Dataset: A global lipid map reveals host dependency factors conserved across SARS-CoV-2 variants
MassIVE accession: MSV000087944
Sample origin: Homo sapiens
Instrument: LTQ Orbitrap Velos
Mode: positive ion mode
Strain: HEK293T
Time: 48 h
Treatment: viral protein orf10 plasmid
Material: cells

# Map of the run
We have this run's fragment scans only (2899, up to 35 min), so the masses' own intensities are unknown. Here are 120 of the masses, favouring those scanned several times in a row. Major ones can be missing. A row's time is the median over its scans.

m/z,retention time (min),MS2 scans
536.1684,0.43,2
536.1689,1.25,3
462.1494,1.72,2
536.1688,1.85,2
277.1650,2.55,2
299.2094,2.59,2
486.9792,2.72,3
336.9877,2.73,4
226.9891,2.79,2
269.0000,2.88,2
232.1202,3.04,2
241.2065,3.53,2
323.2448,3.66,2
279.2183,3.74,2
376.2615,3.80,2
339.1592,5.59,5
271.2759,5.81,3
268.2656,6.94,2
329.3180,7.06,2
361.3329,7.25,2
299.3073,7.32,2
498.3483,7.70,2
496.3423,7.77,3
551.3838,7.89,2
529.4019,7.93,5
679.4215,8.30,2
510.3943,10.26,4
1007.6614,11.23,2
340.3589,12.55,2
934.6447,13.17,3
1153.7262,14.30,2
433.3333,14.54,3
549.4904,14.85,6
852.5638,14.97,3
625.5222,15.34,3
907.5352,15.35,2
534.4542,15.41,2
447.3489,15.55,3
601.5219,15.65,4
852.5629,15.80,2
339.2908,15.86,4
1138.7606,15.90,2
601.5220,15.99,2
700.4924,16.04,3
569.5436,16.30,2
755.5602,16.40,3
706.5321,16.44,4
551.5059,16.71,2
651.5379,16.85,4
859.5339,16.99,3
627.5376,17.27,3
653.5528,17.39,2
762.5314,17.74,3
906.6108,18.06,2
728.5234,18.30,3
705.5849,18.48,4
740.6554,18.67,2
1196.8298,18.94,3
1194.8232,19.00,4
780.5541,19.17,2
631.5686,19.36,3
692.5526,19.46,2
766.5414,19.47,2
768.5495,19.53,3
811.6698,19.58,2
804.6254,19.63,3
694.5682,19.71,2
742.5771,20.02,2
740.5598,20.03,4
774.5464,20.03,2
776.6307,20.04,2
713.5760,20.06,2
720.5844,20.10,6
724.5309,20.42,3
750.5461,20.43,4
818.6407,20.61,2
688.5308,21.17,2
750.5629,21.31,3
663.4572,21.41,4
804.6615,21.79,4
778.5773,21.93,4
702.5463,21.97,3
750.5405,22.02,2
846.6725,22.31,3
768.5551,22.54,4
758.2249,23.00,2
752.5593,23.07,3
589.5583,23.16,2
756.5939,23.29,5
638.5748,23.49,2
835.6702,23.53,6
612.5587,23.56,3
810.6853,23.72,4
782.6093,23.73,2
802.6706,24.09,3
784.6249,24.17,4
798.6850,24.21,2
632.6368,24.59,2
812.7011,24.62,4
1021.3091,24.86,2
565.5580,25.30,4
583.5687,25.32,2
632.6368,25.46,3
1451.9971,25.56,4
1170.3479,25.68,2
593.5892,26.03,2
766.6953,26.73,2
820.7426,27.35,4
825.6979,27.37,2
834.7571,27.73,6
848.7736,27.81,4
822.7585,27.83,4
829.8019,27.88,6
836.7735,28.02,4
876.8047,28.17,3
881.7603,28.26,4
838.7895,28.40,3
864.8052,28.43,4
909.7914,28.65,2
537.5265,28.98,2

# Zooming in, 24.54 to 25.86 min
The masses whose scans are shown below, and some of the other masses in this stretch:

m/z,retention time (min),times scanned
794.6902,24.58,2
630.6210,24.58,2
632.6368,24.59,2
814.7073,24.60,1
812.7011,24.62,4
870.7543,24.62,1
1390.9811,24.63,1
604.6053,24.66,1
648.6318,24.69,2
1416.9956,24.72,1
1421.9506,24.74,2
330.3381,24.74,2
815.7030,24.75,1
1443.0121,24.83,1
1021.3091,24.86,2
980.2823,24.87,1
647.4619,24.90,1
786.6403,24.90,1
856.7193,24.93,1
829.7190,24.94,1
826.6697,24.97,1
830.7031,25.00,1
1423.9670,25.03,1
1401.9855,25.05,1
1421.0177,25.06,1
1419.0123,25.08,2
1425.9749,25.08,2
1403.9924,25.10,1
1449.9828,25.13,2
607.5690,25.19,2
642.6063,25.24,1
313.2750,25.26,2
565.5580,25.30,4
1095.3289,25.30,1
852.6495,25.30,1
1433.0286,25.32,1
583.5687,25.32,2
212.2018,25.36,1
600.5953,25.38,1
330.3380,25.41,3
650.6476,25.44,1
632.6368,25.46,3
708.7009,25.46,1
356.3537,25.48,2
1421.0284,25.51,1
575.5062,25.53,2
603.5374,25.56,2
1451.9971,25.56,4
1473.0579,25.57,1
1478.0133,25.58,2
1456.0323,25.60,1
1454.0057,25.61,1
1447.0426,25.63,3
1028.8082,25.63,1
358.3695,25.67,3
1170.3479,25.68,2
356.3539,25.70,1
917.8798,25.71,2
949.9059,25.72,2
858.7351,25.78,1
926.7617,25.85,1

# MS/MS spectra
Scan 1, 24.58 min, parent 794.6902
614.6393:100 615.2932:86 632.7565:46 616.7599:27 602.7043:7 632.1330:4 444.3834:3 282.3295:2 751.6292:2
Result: Ion formula C48H92NO7+; adduct and structure open. This scan alone may not settle the call. Much of the strong signal is not assigned to this ion.

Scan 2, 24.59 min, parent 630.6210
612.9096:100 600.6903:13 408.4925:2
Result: Ion formula C42H80NO2+; adduct and structure open. This scan alone may not settle the call. Much of the strong signal is not assigned to this ion.

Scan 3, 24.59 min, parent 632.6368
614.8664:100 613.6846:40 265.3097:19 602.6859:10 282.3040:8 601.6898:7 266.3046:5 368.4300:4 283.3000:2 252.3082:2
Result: Ion formula probably C42H82NO2+. This scan alone may not settle the call. Much of the strong signal is not assigned to this ion.

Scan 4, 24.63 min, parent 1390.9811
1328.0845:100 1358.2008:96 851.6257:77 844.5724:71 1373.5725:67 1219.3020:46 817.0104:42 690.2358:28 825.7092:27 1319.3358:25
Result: Ion formula probably C75H142NO17P2+. This scan alone may not settle the call. Much of the strong signal is not assigned to this ion.

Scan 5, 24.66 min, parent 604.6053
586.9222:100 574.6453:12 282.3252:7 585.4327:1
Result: Ion formula C40H78NO2+; adduct and structure open. This scan alone may not settle the call. Much of the strong signal is not assigned to this ion.

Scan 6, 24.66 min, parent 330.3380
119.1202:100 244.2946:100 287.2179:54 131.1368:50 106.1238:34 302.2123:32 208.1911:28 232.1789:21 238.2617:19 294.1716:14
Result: Ion formula probably C20H44NO2+. This scan alone may not settle the call. Much of the strong signal is not assigned to this ion.

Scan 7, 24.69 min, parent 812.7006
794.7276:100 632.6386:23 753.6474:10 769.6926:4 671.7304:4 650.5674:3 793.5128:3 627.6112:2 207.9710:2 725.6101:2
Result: Ion formula C48H94NO8+; adduct and structure open. This scan alone may not settle the call. Much of the strong signal is not assigned to this ion.

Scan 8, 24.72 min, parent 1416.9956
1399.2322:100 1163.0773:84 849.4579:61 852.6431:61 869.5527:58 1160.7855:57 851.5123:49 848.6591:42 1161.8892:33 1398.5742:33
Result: Ion formula probably C77H144NO17P2+. This scan alone may not settle the call. Much of the strong signal is not assigned to this ion.

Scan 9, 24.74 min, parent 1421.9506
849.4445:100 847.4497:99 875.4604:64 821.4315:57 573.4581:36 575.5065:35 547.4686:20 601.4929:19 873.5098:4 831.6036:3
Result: Ion formula probably C77H140NaO17P2+. This ion alone may not settle the call. Much of the strong signal is not assigned to this ion.

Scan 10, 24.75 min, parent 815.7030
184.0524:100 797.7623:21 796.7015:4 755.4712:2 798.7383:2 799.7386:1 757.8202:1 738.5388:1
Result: A weak lead: SM 42:1;O2, C47H95N2O6P, [M+H]+. Estimated probability 0.55.

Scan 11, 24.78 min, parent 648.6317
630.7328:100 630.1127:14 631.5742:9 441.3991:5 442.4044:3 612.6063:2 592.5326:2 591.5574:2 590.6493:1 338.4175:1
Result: Ion formula probably C42H82NO3+. This ion alone may not settle the call. Much of the strong signal is not assigned to this ion.

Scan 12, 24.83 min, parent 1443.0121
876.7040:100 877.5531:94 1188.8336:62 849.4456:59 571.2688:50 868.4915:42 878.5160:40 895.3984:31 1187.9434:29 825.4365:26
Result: Ion formula probably C79H146NO17P2+. Much of the strong signal is not assigned to this ion.

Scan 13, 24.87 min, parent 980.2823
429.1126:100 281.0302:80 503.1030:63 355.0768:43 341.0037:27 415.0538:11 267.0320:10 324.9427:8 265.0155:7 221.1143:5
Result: Likely siloxane background ion. This scan alone may not settle the call. Estimated probability 0.93.

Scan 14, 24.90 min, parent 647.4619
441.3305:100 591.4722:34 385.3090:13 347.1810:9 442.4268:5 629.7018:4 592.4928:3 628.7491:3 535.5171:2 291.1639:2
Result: Likely Irgafos 168, CC(C)(C)c1ccc(OP(Oc2ccc(C(C)(C)C)cc2C(C)(C)C)Oc2ccc(C(C)(C)C)cc2C(C)(C)C)c(C(C)(C)C)c1 (C42H63O3P, [M+H]+). This scan alone may not settle the call. Estimated probability 0.72.
Fragment ions: 347.1810 C27H23+
Candidates for C42H63O3P [M+H]+, with the chance of each: 72% Irgafos 168, CC(C)(C)c1ccc(OP(Oc2ccc(C(C)(C)C)cc2C(C)(C)C)Oc2ccc(C(C)(C)C)cc2C(C)(C)C)c(C(C)(C)C)c1; 28% none of these

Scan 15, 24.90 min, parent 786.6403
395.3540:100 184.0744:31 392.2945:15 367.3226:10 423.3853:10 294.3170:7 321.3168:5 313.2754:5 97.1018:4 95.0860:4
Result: A weak lead: PE O-40:2, C45H88NO7P, [M+H]+. Estimated probability 0.55.
Fragment ions: 184.0744 C5H15NO4P+; 294.3170 C20H40N+; 313.2754 C19H37O3+; 321.3168 C22H41O+; 367.3226 C23H43O3+; 392.2945 C20H43NO4P+; 395.3540 C25H47O3+; 423.3853 C27H51O3+

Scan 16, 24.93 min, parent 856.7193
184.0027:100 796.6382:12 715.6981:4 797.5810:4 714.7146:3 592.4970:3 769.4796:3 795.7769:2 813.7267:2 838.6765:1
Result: Ion formula probably C50H99NO7P+. This scan alone may not settle the call.

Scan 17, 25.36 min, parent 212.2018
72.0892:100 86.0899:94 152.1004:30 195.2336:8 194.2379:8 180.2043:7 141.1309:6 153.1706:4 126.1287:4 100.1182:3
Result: Ion formula probably C13H26NO+. Much of the strong signal is not assigned to this ion.

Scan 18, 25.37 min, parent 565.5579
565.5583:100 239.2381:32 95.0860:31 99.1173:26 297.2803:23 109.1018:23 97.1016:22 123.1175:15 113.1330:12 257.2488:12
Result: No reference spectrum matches. Candidate ion formulas, none certain: C37H73O3+ 0.81. The first would be C37H72O3 as [M+H]+. Under C37H73O3+: fragments: 297.2803 C19H37O2+, 257.2488 C16H33O2+, 239.2381 C16H31O+, 123.1175 C9H15+, 113.1330 C8H17+, 109.1018 C8H13+, 99.1173 C7H15+, 97.1016 C7H13+, 95.0860 C7H11+.

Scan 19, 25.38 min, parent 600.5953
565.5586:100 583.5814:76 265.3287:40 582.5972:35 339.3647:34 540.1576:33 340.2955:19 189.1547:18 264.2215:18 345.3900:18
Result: Ion formula probably C37H78NO4+.

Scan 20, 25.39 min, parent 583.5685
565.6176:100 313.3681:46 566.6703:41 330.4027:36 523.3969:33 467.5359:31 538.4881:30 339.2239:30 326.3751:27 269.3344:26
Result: Ion formula C37H75O4+; adduct and structure open. This scan alone may not settle the call. Much of the strong signal is not assigned to this ion.

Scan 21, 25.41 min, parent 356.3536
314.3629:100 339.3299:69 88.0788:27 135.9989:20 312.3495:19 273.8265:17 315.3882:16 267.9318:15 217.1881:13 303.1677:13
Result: Ion formula probably C22H46NO2+. Much of the strong signal is not assigned to this ion.

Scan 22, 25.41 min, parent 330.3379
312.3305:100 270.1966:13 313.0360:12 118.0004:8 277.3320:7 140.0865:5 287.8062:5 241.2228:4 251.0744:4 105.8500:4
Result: Ion formula probably C20H44NO2+.

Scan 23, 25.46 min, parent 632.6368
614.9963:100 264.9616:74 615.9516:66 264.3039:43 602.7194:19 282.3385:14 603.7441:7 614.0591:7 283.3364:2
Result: Ion formula C42H82NO2+; adduct and structure open. This scan alone may not settle the call. Much of the strong signal is not assigned to this ion.

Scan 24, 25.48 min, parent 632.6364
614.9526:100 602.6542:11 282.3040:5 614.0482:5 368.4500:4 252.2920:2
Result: Likely inorganic or metal-containing ion. Estimated probability 0.65.

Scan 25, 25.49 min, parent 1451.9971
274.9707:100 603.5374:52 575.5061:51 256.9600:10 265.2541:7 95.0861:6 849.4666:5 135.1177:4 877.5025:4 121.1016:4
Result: Likely formula C79H146O17P2 ([M+Na]+, ion C79H146NaO17P2+). Estimated probability 0.79. Likely class: Glycerophospholipids.
Fragment ions: 95.0861 C7H11+; 135.1177 C10H15+; 256.9600 C3H8NaO8P2+; 265.2541 C18H33O+; 274.9707 C3H10NaO9P2+

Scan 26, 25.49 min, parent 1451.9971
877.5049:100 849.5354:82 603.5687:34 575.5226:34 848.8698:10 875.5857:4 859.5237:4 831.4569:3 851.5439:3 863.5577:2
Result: Ion formula probably C79H146NaO17P2+. This scan alone may not settle the call. Much of the strong signal is not assigned to this ion.

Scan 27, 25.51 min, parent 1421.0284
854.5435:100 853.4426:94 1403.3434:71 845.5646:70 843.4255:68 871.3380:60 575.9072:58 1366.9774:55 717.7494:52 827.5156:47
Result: Ion formula probably C77H148NO17P2+. This scan alone may not settle the call. Much of the strong signal is not assigned to this ion.

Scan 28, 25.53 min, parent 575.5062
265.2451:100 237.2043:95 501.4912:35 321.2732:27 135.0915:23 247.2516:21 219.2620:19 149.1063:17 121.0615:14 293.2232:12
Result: Ion formula probably C37H67O4+. This scan alone may not settle the call. Much of the strong signal is not assigned to this ion.

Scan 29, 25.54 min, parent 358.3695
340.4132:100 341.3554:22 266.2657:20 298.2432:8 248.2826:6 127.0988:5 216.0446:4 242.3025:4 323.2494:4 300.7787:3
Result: Ion formula C22H48NO2+; adduct and structure open. This scan alone may not settle the call. Much of the strong signal is not assigned to this ion.

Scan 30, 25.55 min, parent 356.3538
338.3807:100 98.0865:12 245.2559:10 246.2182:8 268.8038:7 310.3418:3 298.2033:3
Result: Ion formula probably C22H46NO2+. Much of the strong signal is not assigned to this ion.

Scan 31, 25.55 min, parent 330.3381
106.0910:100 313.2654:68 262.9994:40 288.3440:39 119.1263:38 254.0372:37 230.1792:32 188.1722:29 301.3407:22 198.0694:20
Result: Ion formula probably C20H44NO2+. This scan alone may not settle the call. Much of the strong signal is not assigned to this ion.

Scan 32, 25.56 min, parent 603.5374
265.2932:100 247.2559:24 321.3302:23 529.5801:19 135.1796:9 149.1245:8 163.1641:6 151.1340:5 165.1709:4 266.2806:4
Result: Ion formula C39H71O4+; adduct and structure open. This scan alone may not settle the call. Much of the strong signal is not assigned to this ion.

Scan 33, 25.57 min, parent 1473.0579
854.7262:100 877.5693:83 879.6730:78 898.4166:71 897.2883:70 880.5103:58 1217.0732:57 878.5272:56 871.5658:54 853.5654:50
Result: Ion formula probably C81H152NO17P2+. This scan alone may not settle the call. Much of the strong signal is not assigned to this ion.

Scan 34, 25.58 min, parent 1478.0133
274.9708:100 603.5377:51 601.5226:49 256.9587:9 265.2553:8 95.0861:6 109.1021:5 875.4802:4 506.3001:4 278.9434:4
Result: A weak lead: CL 72:5, C81H148O17P2, [M+Na]+. Much of the strong signal is not assigned to this ion.

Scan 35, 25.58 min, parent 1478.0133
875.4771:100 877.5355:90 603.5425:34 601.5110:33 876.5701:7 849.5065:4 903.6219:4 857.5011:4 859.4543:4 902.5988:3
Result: Ion formula probably C81H148NaO17P2+. This scan alone may not settle the call. Much of the strong signal is not assigned to this ion.

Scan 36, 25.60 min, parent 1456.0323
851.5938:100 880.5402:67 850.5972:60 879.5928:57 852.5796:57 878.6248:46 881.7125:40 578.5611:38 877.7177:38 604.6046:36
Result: Comes out with scan 34, and the two masses fit one molecule, C81H148O17P2, as [M+Na]+ there and [M+H]+ here. That would make the ion C81H149O17P2+.

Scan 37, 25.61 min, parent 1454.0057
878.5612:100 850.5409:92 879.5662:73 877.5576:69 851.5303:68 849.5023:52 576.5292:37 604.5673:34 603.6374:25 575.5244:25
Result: Ion formula probably C79H146NaO17P2+. What was isolated is the M+2 isotope of that ion.

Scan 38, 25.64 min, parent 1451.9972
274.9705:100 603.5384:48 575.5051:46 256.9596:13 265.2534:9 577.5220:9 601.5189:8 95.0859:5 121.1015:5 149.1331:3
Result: Likely formula C79H146O17P2 ([M+Na]+, ion C79H146NaO17P2+). Estimated probability 0.77. Likely class: Glycerophospholipids.
Fragment ions: 95.0859 C7H11+; 121.1015 C9H13+; 256.9596 C3H8NaO8P2+; 265.2534 C18H33O+; 274.9705 C3H10NaO9P2+

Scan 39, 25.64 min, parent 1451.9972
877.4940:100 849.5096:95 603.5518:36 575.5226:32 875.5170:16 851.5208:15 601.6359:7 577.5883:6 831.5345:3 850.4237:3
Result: Ion formula probably C79H146NaO17P2+. This scan alone may not settle the call. Much of the strong signal is not assigned to this ion.

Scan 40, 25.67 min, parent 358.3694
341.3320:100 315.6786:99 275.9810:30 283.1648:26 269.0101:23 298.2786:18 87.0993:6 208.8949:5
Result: Ion formula C22H48NO2+; adduct and structure open.

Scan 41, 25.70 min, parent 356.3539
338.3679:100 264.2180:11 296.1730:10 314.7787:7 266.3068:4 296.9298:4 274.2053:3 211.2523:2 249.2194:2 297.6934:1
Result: Ion formula probably C22H46NO2+. Much of the strong signal is not assigned to this ion.

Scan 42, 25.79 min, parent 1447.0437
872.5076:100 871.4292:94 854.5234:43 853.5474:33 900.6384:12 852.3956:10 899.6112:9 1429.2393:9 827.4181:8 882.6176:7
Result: This mass peaks at the same time as that of scan 25, and the two masses fit one molecule, C79H146O17P2, as [M+Na]+ there and [M+NH4]+ here. The ion is then C79H150NO17P2+.

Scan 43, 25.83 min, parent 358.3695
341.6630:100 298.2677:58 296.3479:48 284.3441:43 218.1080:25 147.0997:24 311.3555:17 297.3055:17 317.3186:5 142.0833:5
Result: Ion formula probably C22H48NO2+. Much of the strong signal is not assigned to this ion.

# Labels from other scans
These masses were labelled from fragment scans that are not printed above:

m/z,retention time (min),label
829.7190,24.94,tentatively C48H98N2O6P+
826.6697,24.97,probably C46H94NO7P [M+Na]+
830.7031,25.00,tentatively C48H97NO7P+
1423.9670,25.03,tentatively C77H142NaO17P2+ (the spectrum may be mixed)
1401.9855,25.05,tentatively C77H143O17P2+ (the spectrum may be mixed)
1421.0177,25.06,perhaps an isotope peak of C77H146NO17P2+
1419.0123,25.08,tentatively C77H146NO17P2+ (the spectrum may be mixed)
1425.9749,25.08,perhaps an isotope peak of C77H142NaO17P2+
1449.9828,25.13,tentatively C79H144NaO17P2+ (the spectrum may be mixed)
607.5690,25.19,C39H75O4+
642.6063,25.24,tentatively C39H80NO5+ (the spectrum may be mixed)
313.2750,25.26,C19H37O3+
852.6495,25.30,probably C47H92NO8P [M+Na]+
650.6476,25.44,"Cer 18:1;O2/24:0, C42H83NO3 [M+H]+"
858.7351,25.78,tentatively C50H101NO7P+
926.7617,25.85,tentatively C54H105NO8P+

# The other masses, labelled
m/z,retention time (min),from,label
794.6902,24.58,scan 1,probably C48H92NO7+ (the spectrum may be mixed)
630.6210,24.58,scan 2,probably C42H80NO2+ (the spectrum may be mixed)
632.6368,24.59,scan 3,tentatively C42H82NO2+ (the spectrum may be mixed)
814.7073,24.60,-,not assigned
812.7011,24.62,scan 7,probably C48H94NO8+ (the spectrum may be mixed)
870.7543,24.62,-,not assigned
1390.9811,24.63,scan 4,tentatively C75H142NO17P2+ (the spectrum may be mixed)
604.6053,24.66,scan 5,probably C40H78NO2+ (the spectrum may be mixed)
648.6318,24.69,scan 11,tentatively C42H82NO3+ (the spectrum may be mixed)
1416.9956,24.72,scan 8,tentatively C77H144NO17P2+ (the spectrum may be mixed)
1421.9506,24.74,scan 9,tentatively C77H140NaO17P2+ (the spectrum may be mixed)
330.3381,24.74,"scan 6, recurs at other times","tentatively C20H44NO2+ (the spectrum may be mixed) (perhaps background, or a peak's tail)"
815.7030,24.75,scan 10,"tentatively SM 42:1;O2, C47H95N2O6P [M+H]+"
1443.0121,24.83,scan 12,tentatively C79H146NO17P2+ (the spectrum may be mixed)
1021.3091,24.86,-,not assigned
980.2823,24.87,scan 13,probably a siloxane background ion
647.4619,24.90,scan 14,"likely Irgafos 168, C42H63O3P [M+H]+, usually a lab contaminant"
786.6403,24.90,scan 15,"tentatively PE O-40:2, C45H88NO7P [M+H]+"
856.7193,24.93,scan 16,tentatively C50H99NO7P+
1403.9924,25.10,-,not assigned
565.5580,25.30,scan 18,not assigned
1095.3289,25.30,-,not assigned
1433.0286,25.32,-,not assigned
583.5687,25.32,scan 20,probably C37H75O4+ (the spectrum may be mixed)
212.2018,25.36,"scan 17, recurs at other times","tentatively C13H26NO+ (the spectrum may be mixed) (perhaps background, or a peak's tail)"
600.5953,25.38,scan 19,tentatively C37H78NO4+
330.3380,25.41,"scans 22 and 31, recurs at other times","tentatively C20H44NO2+ (perhaps background, or a peak's tail)"
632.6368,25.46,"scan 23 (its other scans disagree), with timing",probably [M+H-H2O]+ of the molecule that gives 650.6476 (Cer 18:1;O2/24:0)
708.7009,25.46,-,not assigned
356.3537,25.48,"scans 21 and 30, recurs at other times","tentatively C22H46NO2+ (the spectrum may be mixed) (perhaps background, or a peak's tail)"
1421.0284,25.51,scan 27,tentatively C77H148NO17P2+ (the spectrum may be mixed)
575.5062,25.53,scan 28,tentatively C37H67O4+ (the spectrum may be mixed)
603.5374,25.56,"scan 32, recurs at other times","probably C39H71O4+ (the spectrum may be mixed) (perhaps background, or a peak's tail)"
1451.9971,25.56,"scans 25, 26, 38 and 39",probably C79H146O17P2 [M+Na]+
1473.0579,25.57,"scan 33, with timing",probably [M+NH4]+ of the molecule that gives 1478.0133 (tentatively CL 72:5)
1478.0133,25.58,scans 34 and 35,"tentatively CL 72:5, C81H148O17P2 [M+Na]+ (the spectrum may be mixed)"
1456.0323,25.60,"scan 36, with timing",probably [M+H]+ of the molecule that gives 1478.0133 (tentatively CL 72:5)
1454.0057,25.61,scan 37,perhaps an isotope peak of C79H146NaO17P2+
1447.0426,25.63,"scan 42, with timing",probably [M+NH4]+ of the molecule that gives 1451.9971 (C79H146O17P2)
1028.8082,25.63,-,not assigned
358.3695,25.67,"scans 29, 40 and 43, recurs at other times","probably C22H48NO2+ (the spectrum may be mixed) (perhaps background, or a peak's tail)"
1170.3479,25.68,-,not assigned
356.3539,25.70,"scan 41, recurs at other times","tentatively C22H46NO2+ (the spectrum may be mixed) (perhaps background, or a peak's tail)"
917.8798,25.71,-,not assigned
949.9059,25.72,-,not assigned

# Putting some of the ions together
- At 25.44 min, 2 masses probably come from one molecule, Cer 18:1;O2/24:0 (C42H83NO3): 650.6476 [M+H]+ and 632.6368 [M+H-H2O]+.
- At 25.56 min, 2 masses probably come from one molecule, C79H146O17P2: 1451.9971 [M+Na]+ and 1447.0426 [M+NH4]+.
- At 25.58 min, 3 masses probably come from one molecule, tentatively CL 72:5 (C81H148O17P2): 1478.0133 [M+Na]+, 1456.0323 [M+H]+ and 1473.0579 [M+NH4]+.